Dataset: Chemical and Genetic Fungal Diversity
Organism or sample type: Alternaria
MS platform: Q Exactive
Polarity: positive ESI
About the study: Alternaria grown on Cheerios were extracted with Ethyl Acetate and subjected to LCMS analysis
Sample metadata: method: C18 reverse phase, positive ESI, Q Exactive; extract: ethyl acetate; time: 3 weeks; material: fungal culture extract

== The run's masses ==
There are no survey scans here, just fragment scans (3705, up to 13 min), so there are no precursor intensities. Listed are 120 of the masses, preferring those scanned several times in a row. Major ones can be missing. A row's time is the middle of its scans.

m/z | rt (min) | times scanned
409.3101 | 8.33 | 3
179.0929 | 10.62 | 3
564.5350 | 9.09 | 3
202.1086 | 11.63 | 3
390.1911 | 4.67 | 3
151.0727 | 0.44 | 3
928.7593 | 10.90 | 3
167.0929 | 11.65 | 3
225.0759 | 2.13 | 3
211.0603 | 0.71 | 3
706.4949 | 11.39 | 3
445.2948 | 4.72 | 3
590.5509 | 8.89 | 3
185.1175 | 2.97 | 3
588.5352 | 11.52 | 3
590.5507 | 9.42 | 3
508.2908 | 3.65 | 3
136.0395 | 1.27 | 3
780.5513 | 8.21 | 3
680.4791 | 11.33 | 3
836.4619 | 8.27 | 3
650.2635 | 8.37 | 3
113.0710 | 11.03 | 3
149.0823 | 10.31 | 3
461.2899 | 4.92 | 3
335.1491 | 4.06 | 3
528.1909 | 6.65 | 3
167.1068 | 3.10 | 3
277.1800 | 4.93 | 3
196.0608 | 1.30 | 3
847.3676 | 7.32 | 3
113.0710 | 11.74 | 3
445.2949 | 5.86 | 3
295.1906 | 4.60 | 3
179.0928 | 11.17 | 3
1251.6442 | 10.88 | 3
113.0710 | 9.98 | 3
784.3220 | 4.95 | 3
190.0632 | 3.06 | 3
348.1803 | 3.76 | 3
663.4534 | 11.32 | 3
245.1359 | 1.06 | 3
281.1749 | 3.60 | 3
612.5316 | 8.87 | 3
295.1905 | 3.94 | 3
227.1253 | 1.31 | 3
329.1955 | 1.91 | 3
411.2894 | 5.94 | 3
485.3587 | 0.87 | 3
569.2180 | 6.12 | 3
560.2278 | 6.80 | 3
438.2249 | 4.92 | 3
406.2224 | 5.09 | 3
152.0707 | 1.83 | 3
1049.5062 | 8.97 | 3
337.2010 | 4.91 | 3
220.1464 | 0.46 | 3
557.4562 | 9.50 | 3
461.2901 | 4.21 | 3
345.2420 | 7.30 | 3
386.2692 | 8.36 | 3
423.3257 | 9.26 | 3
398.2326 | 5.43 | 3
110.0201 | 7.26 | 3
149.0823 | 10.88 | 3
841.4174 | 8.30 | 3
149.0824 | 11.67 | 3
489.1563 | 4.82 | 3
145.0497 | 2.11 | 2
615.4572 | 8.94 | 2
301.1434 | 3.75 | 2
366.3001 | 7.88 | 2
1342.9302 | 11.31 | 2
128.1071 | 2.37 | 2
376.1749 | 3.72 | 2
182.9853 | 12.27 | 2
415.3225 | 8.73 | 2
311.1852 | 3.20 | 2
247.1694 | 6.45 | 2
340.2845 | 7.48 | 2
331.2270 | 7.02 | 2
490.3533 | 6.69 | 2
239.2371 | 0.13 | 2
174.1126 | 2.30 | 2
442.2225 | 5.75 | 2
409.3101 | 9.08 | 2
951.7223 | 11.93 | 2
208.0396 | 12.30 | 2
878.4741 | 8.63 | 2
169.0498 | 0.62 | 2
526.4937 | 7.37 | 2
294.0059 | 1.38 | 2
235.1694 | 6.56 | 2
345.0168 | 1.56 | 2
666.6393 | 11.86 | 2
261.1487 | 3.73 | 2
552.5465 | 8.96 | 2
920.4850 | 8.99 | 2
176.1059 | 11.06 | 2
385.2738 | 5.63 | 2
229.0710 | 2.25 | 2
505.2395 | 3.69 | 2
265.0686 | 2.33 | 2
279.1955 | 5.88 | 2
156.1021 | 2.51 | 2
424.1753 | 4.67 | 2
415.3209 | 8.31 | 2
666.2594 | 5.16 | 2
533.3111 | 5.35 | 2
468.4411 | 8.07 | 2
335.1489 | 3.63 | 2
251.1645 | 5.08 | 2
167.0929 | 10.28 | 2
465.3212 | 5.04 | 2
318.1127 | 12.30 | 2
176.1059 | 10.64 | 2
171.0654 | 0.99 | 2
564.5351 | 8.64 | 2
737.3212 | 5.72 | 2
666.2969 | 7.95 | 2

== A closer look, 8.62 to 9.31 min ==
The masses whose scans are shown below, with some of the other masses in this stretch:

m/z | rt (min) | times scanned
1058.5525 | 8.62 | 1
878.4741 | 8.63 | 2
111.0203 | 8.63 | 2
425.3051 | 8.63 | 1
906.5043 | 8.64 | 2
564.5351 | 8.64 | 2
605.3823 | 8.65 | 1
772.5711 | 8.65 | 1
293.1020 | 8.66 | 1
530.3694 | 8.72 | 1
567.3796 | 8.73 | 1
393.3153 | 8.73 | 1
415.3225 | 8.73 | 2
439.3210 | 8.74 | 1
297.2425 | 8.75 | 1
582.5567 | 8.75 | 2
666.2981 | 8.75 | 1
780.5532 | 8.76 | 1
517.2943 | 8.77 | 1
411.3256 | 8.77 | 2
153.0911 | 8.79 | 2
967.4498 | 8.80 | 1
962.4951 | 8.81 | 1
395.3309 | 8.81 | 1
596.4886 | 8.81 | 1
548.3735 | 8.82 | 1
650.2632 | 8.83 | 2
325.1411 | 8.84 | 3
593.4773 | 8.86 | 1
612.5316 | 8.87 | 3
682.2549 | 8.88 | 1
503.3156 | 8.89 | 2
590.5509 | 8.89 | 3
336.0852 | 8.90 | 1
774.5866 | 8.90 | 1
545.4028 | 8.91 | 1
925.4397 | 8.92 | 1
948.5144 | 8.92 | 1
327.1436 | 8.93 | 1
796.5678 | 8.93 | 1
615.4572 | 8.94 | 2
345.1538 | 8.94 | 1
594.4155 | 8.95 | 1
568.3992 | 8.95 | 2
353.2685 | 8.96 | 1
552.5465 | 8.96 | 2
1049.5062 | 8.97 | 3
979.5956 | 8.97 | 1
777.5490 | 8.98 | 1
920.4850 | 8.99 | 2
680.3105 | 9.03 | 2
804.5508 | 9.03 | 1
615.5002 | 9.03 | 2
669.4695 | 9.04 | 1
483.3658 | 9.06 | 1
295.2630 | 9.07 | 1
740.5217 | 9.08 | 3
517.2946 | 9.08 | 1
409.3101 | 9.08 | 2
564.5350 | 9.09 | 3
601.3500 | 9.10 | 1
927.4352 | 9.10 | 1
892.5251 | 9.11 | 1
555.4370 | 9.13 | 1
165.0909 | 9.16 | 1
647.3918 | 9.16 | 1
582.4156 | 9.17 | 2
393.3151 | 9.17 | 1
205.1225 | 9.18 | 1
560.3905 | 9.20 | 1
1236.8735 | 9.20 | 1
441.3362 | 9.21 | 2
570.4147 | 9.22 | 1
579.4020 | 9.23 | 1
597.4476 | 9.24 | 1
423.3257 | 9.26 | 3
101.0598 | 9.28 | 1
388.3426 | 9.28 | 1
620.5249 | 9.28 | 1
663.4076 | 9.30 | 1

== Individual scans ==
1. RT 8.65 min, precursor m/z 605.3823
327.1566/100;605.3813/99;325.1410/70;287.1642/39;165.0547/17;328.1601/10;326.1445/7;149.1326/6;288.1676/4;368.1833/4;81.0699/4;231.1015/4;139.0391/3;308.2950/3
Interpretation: Ion C36H54NaO6+, likely [M+Na]+ of C36H54O6; structure open.
Fragment ions: m/z 605.3813 precursor; m/z 327.1566 C18H24NaO4+; m/z 325.1410 C18H22NaO4+; m/z 287.1642 C18H23O3+; m/z 165.0547 C9H9O3+; m/z 149.1326 C11H17+

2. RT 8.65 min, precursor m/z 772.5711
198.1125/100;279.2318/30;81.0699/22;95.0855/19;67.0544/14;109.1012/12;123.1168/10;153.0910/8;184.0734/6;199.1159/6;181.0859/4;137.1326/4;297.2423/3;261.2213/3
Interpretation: Fragments with one fitting formula: 123.1168 C9H15+, 109.1012 C8H13+, 95.0855 C7H11+, 81.0699 C6H9+, 67.0544 C5H7+.

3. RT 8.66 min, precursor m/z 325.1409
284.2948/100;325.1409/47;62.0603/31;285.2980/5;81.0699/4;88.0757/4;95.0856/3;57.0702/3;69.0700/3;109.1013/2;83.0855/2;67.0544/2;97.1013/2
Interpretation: The ion is C18H22NaO4+. This ion alone may not settle the call. Some main peaks are unassigned, so the spectrum may be mixed.

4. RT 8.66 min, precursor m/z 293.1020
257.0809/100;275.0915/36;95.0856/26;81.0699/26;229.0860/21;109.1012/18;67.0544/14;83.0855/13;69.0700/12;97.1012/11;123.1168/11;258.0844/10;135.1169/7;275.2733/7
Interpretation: Tentatively Altenuene, COc1cc(O)c2c(c1)C1=CC(O)C(O)CC1(C)OC2=O or a related isomer (C15H16O6, [M+H]+).
Fragment ions: m/z 275.0915 C15H15O5+; m/z 257.0809 C15H13O4+; m/z 229.0860 C14H13O3+; m/z 109.1012 C8H13+; m/z 97.1012 C7H13+; m/z 95.0856 C7H11+; m/z 83.0855 C6H11+; m/z 81.0699 C6H9+; m/z 69.0700 C5H9+; m/z 67.0544 C5H7+
Chance of each structure for C15H16O6 [M+H]+: 0.48 Altenuene, COc1cc(O)c2c(c1)C1=CC(O)C(O)CC1(C)OC2=O; 0.52 other

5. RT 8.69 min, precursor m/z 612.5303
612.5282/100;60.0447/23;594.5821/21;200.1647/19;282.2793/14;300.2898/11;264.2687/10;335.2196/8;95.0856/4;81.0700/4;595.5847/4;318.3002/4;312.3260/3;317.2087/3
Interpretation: Fragments with one fitting formula: 95.0856 C7H11+, 81.0700 C6H9+, 60.0447 C2H6NO+.

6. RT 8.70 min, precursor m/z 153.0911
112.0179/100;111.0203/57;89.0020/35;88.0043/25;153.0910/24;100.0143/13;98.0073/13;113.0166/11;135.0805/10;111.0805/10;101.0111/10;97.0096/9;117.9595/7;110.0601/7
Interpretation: The ion is C9H13O2+. This scan alone may not settle the call. Some main peaks are unassigned, so the spectrum may be mixed.

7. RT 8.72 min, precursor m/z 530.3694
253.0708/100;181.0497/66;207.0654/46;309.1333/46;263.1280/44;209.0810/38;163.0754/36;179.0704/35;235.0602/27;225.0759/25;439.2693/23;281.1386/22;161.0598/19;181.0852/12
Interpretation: Ion C28H52NO8+, likely [M+NH4]+ of C28H48O8; structure open.
Fragment ions: m/z 281.1386 C15H21O5+; m/z 263.1280 C15H19O4+; m/z 253.0708 C12H13O6+; m/z 235.0602 C12H11O5+; m/z 225.0759 C11H13O5+; m/z 209.0810 C11H13O4+; m/z 207.0654 C11H11O4+; m/z 181.0852 C10H13O3+; m/z 181.0497 C9H9O4+; m/z 179.0704 C10H11O3+; m/z 163.0754 C10H11O2+; m/z 161.0598 C10H9O2+

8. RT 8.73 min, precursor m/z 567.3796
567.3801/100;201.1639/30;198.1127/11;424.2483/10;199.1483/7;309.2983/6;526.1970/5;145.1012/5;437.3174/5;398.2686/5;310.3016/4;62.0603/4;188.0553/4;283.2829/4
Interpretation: Tentative composition C34H51N2O5+. This scan alone may not settle the call.
Fragment ions: m/z 567.3801 precursor; m/z 437.3174 C28H41N2O2+; m/z 424.2483 C26H34NO4+; m/z 398.2686 C25H36NO3+; m/z 201.1639 C15H21+; m/z 199.1483 C15H19+; m/z 198.1127 C10H16NO3+; m/z 188.0553 C7H10NO5+; m/z 145.1012 C11H13+; m/z 62.0603 C2H8NO+

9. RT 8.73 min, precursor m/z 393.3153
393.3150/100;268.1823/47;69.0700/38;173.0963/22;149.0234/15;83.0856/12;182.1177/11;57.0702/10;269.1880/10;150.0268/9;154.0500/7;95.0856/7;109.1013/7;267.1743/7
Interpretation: [M+H]+ of C28H40O; best candidate, uncertain: Ergosta-4,6,8(14),22-tetraen-3-one, CC(C)C(C)C=CC(C)C1CCC2=C3C=CC4=CC(=O)CCC4(C)C3CCC21C.
Fragment ions: m/z 393.3150 precursor; m/z 268.1823 C19H24O+•; m/z 267.1743 C19H23O+; m/z 173.0963 C12H13O+; m/z 109.1013 C8H13+; m/z 95.0856 C7H11+; m/z 83.0856 C6H11+; m/z 69.0700 C5H9+; m/z 57.0702 C4H9+
Chance of each structure for C28H40O [M+H]+: 0.63 Ergosta-4,6,8(14),22-tetraen-3-one, CC(C)C(C)C=CC(C)C1CCC2=C3C=CC4=CC(=O)CCC4(C)C3CCC21C; 0.37 other

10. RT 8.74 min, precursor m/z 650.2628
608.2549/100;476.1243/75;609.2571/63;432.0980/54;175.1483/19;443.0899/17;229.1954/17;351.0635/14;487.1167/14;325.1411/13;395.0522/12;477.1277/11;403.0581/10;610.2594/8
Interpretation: Unknown.

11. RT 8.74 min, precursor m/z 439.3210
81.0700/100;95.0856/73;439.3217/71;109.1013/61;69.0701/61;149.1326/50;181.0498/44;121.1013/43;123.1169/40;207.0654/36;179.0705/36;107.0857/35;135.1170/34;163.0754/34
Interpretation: Tentative composition C29H43O3+.
Fragment ions: m/z 439.3217 precursor; m/z 179.0705 C10H11O3+; m/z 163.0754 C10H11O2+; m/z 149.1326 C11H17+; m/z 135.1170 C10H15+; m/z 123.1169 C9H15+; m/z 121.1013 C9H13+; m/z 109.1013 C8H13+; m/z 107.0857 C8H11+; m/z 95.0856 C7H11+; m/z 81.0700 C6H9+; m/z 69.0701 C5H9+

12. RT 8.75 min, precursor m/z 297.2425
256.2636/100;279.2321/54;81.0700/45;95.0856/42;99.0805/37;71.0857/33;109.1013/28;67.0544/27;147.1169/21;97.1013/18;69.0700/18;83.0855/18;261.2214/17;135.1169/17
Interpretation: The ion is C18H33O3+.
Fragment ions: m/z 279.2321 C18H31O2+; m/z 261.2214 C18H29O+; m/z 147.1169 C11H15+; m/z 135.1169 C10H15+; m/z 109.1013 C8H13+; m/z 99.0805 C6H11O+; m/z 97.1013 C7H13+; m/z 95.0856 C7H11+; m/z 83.0855 C6H11+; m/z 81.0700 C6H9+; m/z 71.0857 C5H11+; m/z 69.0700 C5H9+; m/z 67.0544 C5H7+

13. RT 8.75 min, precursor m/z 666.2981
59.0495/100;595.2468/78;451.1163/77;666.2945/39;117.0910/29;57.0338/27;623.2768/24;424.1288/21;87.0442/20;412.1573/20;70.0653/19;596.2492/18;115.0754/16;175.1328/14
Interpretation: Ranked ion formulas (unconfirmed): C29H48NO16+ 0.59. Under C29H48NO16+: assigned product ions: 424.1288 C12H26NO15+, 175.1328 C9H19O3+, 117.0910 C6H13O2+, 115.0754 C6H11O2+, 87.0442 C4H7O2+, 70.0653 C4H8N+, 59.0495 C3H7O+, 57.0338 C3H5O+.

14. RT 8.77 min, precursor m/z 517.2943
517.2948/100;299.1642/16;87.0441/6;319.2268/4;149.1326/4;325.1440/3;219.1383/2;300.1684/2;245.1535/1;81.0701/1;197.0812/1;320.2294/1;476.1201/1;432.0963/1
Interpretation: Ranked ion formulas (unconfirmed): C25H45N2O7S+ 0.30. Fragments with one fitting formula: 149.1326 C11H17+, 87.0441 C4H7O2+, 81.0701 C6H9+.

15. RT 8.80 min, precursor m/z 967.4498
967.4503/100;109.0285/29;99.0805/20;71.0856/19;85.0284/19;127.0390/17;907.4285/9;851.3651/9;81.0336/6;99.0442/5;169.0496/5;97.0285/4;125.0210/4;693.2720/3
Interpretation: Tentative composition C46H72NaO20+.
Fragment ions: m/z 967.4503 precursor; m/z 907.4285 C44H68NaO18+; m/z 851.3651 C40H60NaO18+; m/z 693.2720 C32H46NaO15+; m/z 169.0496 C8H9O4+; m/z 127.0390 C6H7O3+; m/z 125.0210 C4H6NaO3+; m/z 109.0285 C6H5O2+; m/z 99.0805 C6H11O+; m/z 99.0442 C5H7O2+; m/z 97.0285 C5H5O2+; m/z 85.0284 C4H5O2+; m/z 81.0336 C5H5O+; m/z 71.0856 C5H11+

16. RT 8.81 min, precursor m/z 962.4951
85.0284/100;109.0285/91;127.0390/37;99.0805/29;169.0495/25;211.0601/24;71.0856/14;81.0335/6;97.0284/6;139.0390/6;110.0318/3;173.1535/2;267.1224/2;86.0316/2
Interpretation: Tentative composition C46H76NO20+.
Fragment ions: m/z 211.0601 C10H11O5+; m/z 169.0495 C8H9O4+; m/z 139.0390 C7H7O3+; m/z 127.0390 C6H7O3+; m/z 109.0285 C6H5O2+; m/z 99.0805 C6H11O+; m/z 97.0284 C5H5O2+; m/z 85.0284 C4H5O2+; m/z 81.0335 C5H5O+; m/z 71.0856 C5H11+

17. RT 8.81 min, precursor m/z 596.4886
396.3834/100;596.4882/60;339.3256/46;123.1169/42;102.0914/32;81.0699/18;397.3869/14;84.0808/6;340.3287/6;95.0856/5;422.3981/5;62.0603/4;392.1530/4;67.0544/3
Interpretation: Ion C35H66NO6+, likely [M+H]+ of C35H65NO6; structure open.
Fragment ions: m/z 596.4882 precursor; m/z 396.3834 C25H50NO2+; m/z 339.3256 C22H43O2+; m/z 123.1169 C9H15+; m/z 102.0914 C5H12NO+; m/z 95.0856 C7H11+; m/z 84.0808 C5H10N+; m/z 81.0699 C6H9+; m/z 62.0603 C2H8NO+
Chance of each structure for C35H65NO6 [M+H]+: 0.15 CCCCCCCCCCCCCCCCCCCC(=O)OCCN1C(C)(C)CC(OC(=O)CCC(=O)O)CC1(C)C (in silico); 0.85 other

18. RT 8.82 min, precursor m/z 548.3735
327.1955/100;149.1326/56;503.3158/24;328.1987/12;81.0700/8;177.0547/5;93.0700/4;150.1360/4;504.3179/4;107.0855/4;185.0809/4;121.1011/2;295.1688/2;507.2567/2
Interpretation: Tentative composition C35H50NO4+. This scan alone may not settle the call.
Fragment ions: m/z 503.3158 C33H43O4+; m/z 327.1955 C21H27O3+; m/z 177.0547 C10H9O3+; m/z 149.1326 C11H17+; m/z 93.0700 C7H9+; m/z 81.0700 C6H9+

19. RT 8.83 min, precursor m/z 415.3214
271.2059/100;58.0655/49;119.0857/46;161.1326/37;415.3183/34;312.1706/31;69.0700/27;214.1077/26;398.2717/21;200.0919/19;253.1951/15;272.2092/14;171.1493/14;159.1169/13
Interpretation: [M+H]+ of C27H42O3; best candidate, uncertain: diosgenin, CC1CCC2(OC1)OC1CC3C4CC=C5CC(O)CCC5(C)C4CCC3(C)C1C2C.
Fragment ions: m/z 415.3183 precursor; m/z 271.2059 C19H27O+; m/z 253.1951 C19H25+; m/z 161.1326 C12H17+; m/z 159.1169 C12H15+; m/z 119.0857 C9H11+; m/z 69.0700 C5H9+
Chance of each structure for C27H42O3 [M+H]+: 0.51 diosgenin, CC1CCC2(OC1)OC1CC3C4CC=C5CC(O)CCC5(C)C4CCC3(C)C1C2C; 0.05 CC1CCC2(OC1)OC1CC3C4CC(O)C5CC=CCC5(C)C4CCC3(C)C1C2C; 0.04 Pseudodiosgenin, CC1=C(CCC(C)CO)OC2CC3C4CC=C5CC(O)CCC5(C)C4CCC3(C)C12; 0.40 other

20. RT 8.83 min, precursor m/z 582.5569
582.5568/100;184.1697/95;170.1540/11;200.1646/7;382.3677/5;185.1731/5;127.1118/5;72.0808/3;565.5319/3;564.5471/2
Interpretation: Tentative composition C35H72N3O3+. This scan alone may not settle the call.
Fragment ions: m/z 582.5568 precursor; m/z 382.3677 C24H48NO2+; m/z 200.1646 C11H22NO2+; m/z 184.1697 C11H22NO+; m/z 170.1540 C10H20NO+; m/z 127.1118 C8H15O+

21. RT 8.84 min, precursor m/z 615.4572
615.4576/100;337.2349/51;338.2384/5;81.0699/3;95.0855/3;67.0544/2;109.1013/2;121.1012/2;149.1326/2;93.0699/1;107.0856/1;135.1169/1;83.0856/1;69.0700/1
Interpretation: Tentative composition C36H64NaO6+. This scan alone may not settle the call.
Fragment ions: m/z 615.4576 precursor; m/z 337.2349 C18H34NaO4+; m/z 95.0855 C7H11+; m/z 81.0699 C6H9+; m/z 67.0544 C5H7+

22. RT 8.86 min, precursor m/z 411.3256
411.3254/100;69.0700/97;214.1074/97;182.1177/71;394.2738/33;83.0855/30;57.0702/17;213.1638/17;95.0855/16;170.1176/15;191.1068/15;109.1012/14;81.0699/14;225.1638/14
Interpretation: The ion is C28H43O2+. This scan alone may not settle the call.
Fragment ions: m/z 411.3254 precursor; m/z 225.1638 C17H21+; m/z 213.1638 C16H21+; m/z 191.1068 C12H15O2+; m/z 109.1012 C8H13+; m/z 95.0855 C7H11+; m/z 83.0855 C6H11+; m/z 81.0699 C6H9+; m/z 69.0700 C5H9+; m/z 57.0702 C4H9+

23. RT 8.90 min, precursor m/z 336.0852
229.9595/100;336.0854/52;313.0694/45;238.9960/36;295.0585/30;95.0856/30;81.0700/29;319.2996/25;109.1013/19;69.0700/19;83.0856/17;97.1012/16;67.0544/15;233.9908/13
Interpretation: Fragments with one fitting formula: 109.1013 C8H13+, 97.1012 C7H13+, 95.0856 C7H11+, 83.0856 C6H11+, 81.0700 C6H9+, 69.0700 C5H9+, 67.0544 C5H7+.

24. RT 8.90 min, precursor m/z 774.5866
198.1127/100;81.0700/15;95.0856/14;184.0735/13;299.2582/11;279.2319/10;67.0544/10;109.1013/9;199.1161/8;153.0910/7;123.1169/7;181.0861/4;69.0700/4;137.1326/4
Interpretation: Fragments with one fitting formula: 123.1169 C9H15+, 109.1013 C8H13+, 95.0856 C7H11+, 81.0700 C6H9+, 67.0544 C5H7+.

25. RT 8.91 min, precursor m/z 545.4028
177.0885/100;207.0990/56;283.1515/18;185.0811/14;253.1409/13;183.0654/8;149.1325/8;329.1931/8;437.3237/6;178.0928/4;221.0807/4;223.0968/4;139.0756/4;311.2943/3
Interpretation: Tentative composition C28H58NaO8+. This ion alone may not settle the call.
Fragment ions: m/z 329.1931 C15H30NaO6+; m/z 185.0811 C9H13O4+; m/z 183.0654 C9H11O4+; m/z 149.1325 C11H17+

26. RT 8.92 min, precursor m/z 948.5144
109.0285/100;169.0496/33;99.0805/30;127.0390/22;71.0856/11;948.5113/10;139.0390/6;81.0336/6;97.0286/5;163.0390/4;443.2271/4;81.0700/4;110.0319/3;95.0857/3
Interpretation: Tentative composition C46H78NO19+.
Fragment ions: m/z 948.5113 precursor; m/z 443.2271 C22H35O9+; m/z 169.0496 C8H9O4+; m/z 163.0390 C9H7O3+; m/z 139.0390 C7H7O3+; m/z 127.0390 C6H7O3+; m/z 109.0285 C6H5O2+; m/z 99.0805 C6H11O+; m/z 97.0286 C5H5O2+; m/z 81.0336 C5H5O+; m/z 71.0856 C5H11+

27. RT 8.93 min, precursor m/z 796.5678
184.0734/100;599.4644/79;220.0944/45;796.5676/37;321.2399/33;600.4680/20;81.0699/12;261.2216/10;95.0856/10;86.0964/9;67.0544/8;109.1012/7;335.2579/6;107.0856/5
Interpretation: Fragments with one fitting formula: 109.1012 C8H13+, 107.0856 C8H11+, 95.0856 C7H11+, 86.0964 C5H12N+, 81.0699 C6H9+, 67.0544 C5H7+.

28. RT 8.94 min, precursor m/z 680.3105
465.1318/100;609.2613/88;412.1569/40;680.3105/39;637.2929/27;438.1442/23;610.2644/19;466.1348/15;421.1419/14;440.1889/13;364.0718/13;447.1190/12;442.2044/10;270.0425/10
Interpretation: No confident match or formula.

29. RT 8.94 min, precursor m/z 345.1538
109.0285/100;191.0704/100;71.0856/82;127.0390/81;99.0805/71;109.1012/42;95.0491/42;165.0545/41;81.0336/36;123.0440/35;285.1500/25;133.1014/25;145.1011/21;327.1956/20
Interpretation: Tentative composition C16H25O8+.
Fragment ions: m/z 165.0545 C9H9O3+; m/z 145.1011 C11H13+; m/z 133.1014 C10H13+; m/z 127.0390 C6H7O3+; m/z 123.0440 C7H7O2+; m/z 109.1012 C8H13+; m/z 109.0285 C6H5O2+; m/z 99.0805 C6H11O+; m/z 95.0491 C6H7O+; m/z 81.0336 C5H5O+; m/z 71.0856 C5H11+

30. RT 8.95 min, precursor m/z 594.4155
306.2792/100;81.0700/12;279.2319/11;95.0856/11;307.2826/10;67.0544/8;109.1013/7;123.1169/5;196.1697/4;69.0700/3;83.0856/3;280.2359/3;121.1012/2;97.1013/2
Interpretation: Tentative composition C37H56NO5+. This ion alone may not settle the call.
Fragment ions: m/z 306.2792 C20H36NO+; m/z 279.2319 C18H31O2+; m/z 196.1697 C12H22NO+; m/z 123.1169 C9H15+; m/z 109.1013 C8H13+; m/z 95.0856 C7H11+; m/z 81.0700 C6H9+; m/z 67.0544 C5H7+

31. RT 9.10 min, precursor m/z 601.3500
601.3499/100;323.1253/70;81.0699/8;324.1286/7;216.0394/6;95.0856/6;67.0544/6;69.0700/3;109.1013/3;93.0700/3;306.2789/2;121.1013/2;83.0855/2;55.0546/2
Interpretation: Ion C36H50NaO6+, likely [M+Na]+ of C36H50O6; structure open.
Fragment ions: m/z 601.3499 precursor; m/z 323.1253 C18H20NaO4+; m/z 95.0856 C7H11+; m/z 81.0699 C6H9+; m/z 69.0700 C5H9+; m/z 67.0544 C5H7+

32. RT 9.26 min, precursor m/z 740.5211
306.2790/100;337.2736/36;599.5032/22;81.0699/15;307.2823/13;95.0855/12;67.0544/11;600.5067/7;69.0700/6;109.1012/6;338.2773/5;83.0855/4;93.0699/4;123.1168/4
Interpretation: Ion C41H75NO8P+, likely [M+H]+ of C41H74NO8P; structure open. Likely class: Glycerophospholipids.
Fragment ions: m/z 599.5032 C39H67O4+; m/z 337.2736 C21H37O3+; m/z 306.2790 C20H36NO+; m/z 109.1012 C8H13+; m/z 95.0855 C7H11+; m/z 93.0699 C7H9+; m/z 83.0855 C6H11+; m/z 81.0699 C6H9+; m/z 69.0700 C5H9+; m/z 67.0544 C5H7+

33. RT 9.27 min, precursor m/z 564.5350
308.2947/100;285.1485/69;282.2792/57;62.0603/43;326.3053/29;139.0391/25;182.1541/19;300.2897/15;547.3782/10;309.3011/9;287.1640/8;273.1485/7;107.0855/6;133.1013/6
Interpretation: Ion C36H70NO3+, likely [M+H]+ of C36H69NO3; structure open. Likely class: Fatty Acyls.
Fragment ions: m/z 326.3053 C20H40NO2+; m/z 308.2947 C20H38NO+; m/z 300.2897 C18H38NO2+; m/z 282.2792 C18H36NO+; m/z 182.1541 C11H20NO+; m/z 139.0391 C7H7O3+; m/z 133.1013 C10H13+; m/z 107.0855 C8H11+; m/z 62.0603 C2H8NO+
Chance of each structure for C36H69NO3 [M+H]+: 0.19 N-hexadecanoyl-N-(2-hydroxyethyl)octadec-9-enamide, CCCCCCCCC=CCCCCCCCC(=O)N(CCO)C(=O)CCCCCCCCCCCCCCC; 0.10 CCCCCCCCC=CCCCCCCCC(=O)NCCOC(=O)CCCCCCCCCCCCCCC (in silico); 0.07 CCCCCCCCC=CCCCCCCCC(=O)OCCNC(=O)CCCCCCCCCCCCCCC (in silico); 0.64 other

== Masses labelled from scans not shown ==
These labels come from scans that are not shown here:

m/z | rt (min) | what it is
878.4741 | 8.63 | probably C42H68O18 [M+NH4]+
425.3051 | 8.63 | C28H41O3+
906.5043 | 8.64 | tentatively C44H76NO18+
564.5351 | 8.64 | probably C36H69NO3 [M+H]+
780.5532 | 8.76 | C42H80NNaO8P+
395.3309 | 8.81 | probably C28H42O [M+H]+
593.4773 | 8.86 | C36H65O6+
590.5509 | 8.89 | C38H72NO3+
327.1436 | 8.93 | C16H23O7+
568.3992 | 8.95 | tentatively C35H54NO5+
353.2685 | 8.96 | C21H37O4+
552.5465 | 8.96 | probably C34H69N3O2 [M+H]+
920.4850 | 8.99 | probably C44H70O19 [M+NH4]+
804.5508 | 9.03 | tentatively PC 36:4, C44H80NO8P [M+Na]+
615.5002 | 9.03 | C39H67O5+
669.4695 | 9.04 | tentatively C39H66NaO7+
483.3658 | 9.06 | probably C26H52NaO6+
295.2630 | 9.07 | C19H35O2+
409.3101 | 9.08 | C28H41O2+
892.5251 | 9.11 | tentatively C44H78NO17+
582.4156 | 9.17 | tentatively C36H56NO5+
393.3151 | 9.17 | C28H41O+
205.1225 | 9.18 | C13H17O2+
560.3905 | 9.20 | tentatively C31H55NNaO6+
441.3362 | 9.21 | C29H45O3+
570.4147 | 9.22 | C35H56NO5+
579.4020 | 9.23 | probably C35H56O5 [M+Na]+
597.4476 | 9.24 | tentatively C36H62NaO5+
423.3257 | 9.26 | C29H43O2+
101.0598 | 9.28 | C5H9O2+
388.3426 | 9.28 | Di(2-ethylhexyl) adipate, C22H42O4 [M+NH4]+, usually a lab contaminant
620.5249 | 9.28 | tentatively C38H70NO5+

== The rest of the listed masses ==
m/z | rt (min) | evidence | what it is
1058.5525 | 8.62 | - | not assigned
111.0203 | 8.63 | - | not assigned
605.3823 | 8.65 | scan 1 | probably C36H54O6 [M+Na]+
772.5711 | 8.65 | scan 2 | not assigned
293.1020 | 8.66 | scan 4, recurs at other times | tentatively Altenuene or an isomer, C15H16O6 [M+H]+ (perhaps background, or a peak's tail)
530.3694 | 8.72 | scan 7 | probably C28H48O8 [M+NH4]+
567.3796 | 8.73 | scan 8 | tentatively C34H51N2O5+
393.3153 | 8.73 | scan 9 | tentatively Ergosta-4,6,8(14),22-tetraen-3-one, C28H40O [M+H]+
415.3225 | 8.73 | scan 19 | tentatively diosgenin, C27H42O3 [M+H]+
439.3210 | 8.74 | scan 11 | tentatively C29H43O3+
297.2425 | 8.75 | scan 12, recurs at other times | C18H33O3+ (perhaps background, or a peak's tail)
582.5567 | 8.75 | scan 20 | tentatively C35H72N3O3+
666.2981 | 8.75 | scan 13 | not assigned
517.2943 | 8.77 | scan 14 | not assigned
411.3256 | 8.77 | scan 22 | probably C28H43O2+
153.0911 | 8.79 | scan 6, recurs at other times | probably C9H13O2+ (the spectrum may be mixed) (perhaps background, or a peak's tail)
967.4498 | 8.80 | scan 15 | tentatively C46H72NaO20+
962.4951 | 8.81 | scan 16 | tentatively C46H76NO20+
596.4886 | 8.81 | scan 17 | probably C35H65NO6 [M+H]+
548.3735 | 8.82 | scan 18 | tentatively C35H50NO4+
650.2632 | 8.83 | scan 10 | not assigned
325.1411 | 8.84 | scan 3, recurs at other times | probably C18H22NaO4+ (the spectrum may be mixed) (perhaps background, or a peak's tail)
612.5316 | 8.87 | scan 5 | not assigned
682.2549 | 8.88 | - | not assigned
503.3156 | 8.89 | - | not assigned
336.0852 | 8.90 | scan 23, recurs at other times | not assigned (perhaps background, or a peak's tail)
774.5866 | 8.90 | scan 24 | not assigned
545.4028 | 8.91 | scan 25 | tentatively C28H58NaO8+
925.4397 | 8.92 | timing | probably [M+Na]+ of the molecule that gives 920.4850 (C44H70O19)
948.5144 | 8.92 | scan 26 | tentatively C46H78NO19+
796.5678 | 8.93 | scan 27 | not assigned
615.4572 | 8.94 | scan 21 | tentatively C36H64NaO6+
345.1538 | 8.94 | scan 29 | tentatively C16H25O8+
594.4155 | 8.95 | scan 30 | tentatively C37H56NO5+
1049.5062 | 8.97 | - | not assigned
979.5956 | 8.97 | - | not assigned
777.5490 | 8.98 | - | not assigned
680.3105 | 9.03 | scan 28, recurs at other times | not assigned (perhaps background, or a peak's tail)
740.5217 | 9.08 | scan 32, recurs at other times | probably C41H74NO8P [M+H]+ (perhaps background, or a peak's tail)
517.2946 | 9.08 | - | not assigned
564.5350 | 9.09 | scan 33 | probably C36H69NO3 [M+H]+
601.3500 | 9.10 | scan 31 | probably C36H50O6 [M+Na]+
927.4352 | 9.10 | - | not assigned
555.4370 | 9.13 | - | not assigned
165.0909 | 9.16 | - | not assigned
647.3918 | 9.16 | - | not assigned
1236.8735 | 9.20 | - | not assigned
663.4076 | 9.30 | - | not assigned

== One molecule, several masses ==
- At 8.99 min, 2 masses probably come from one molecule, C44H70O19: 920.4850 [M+NH4]+ and 925.4397 [M+Na]+.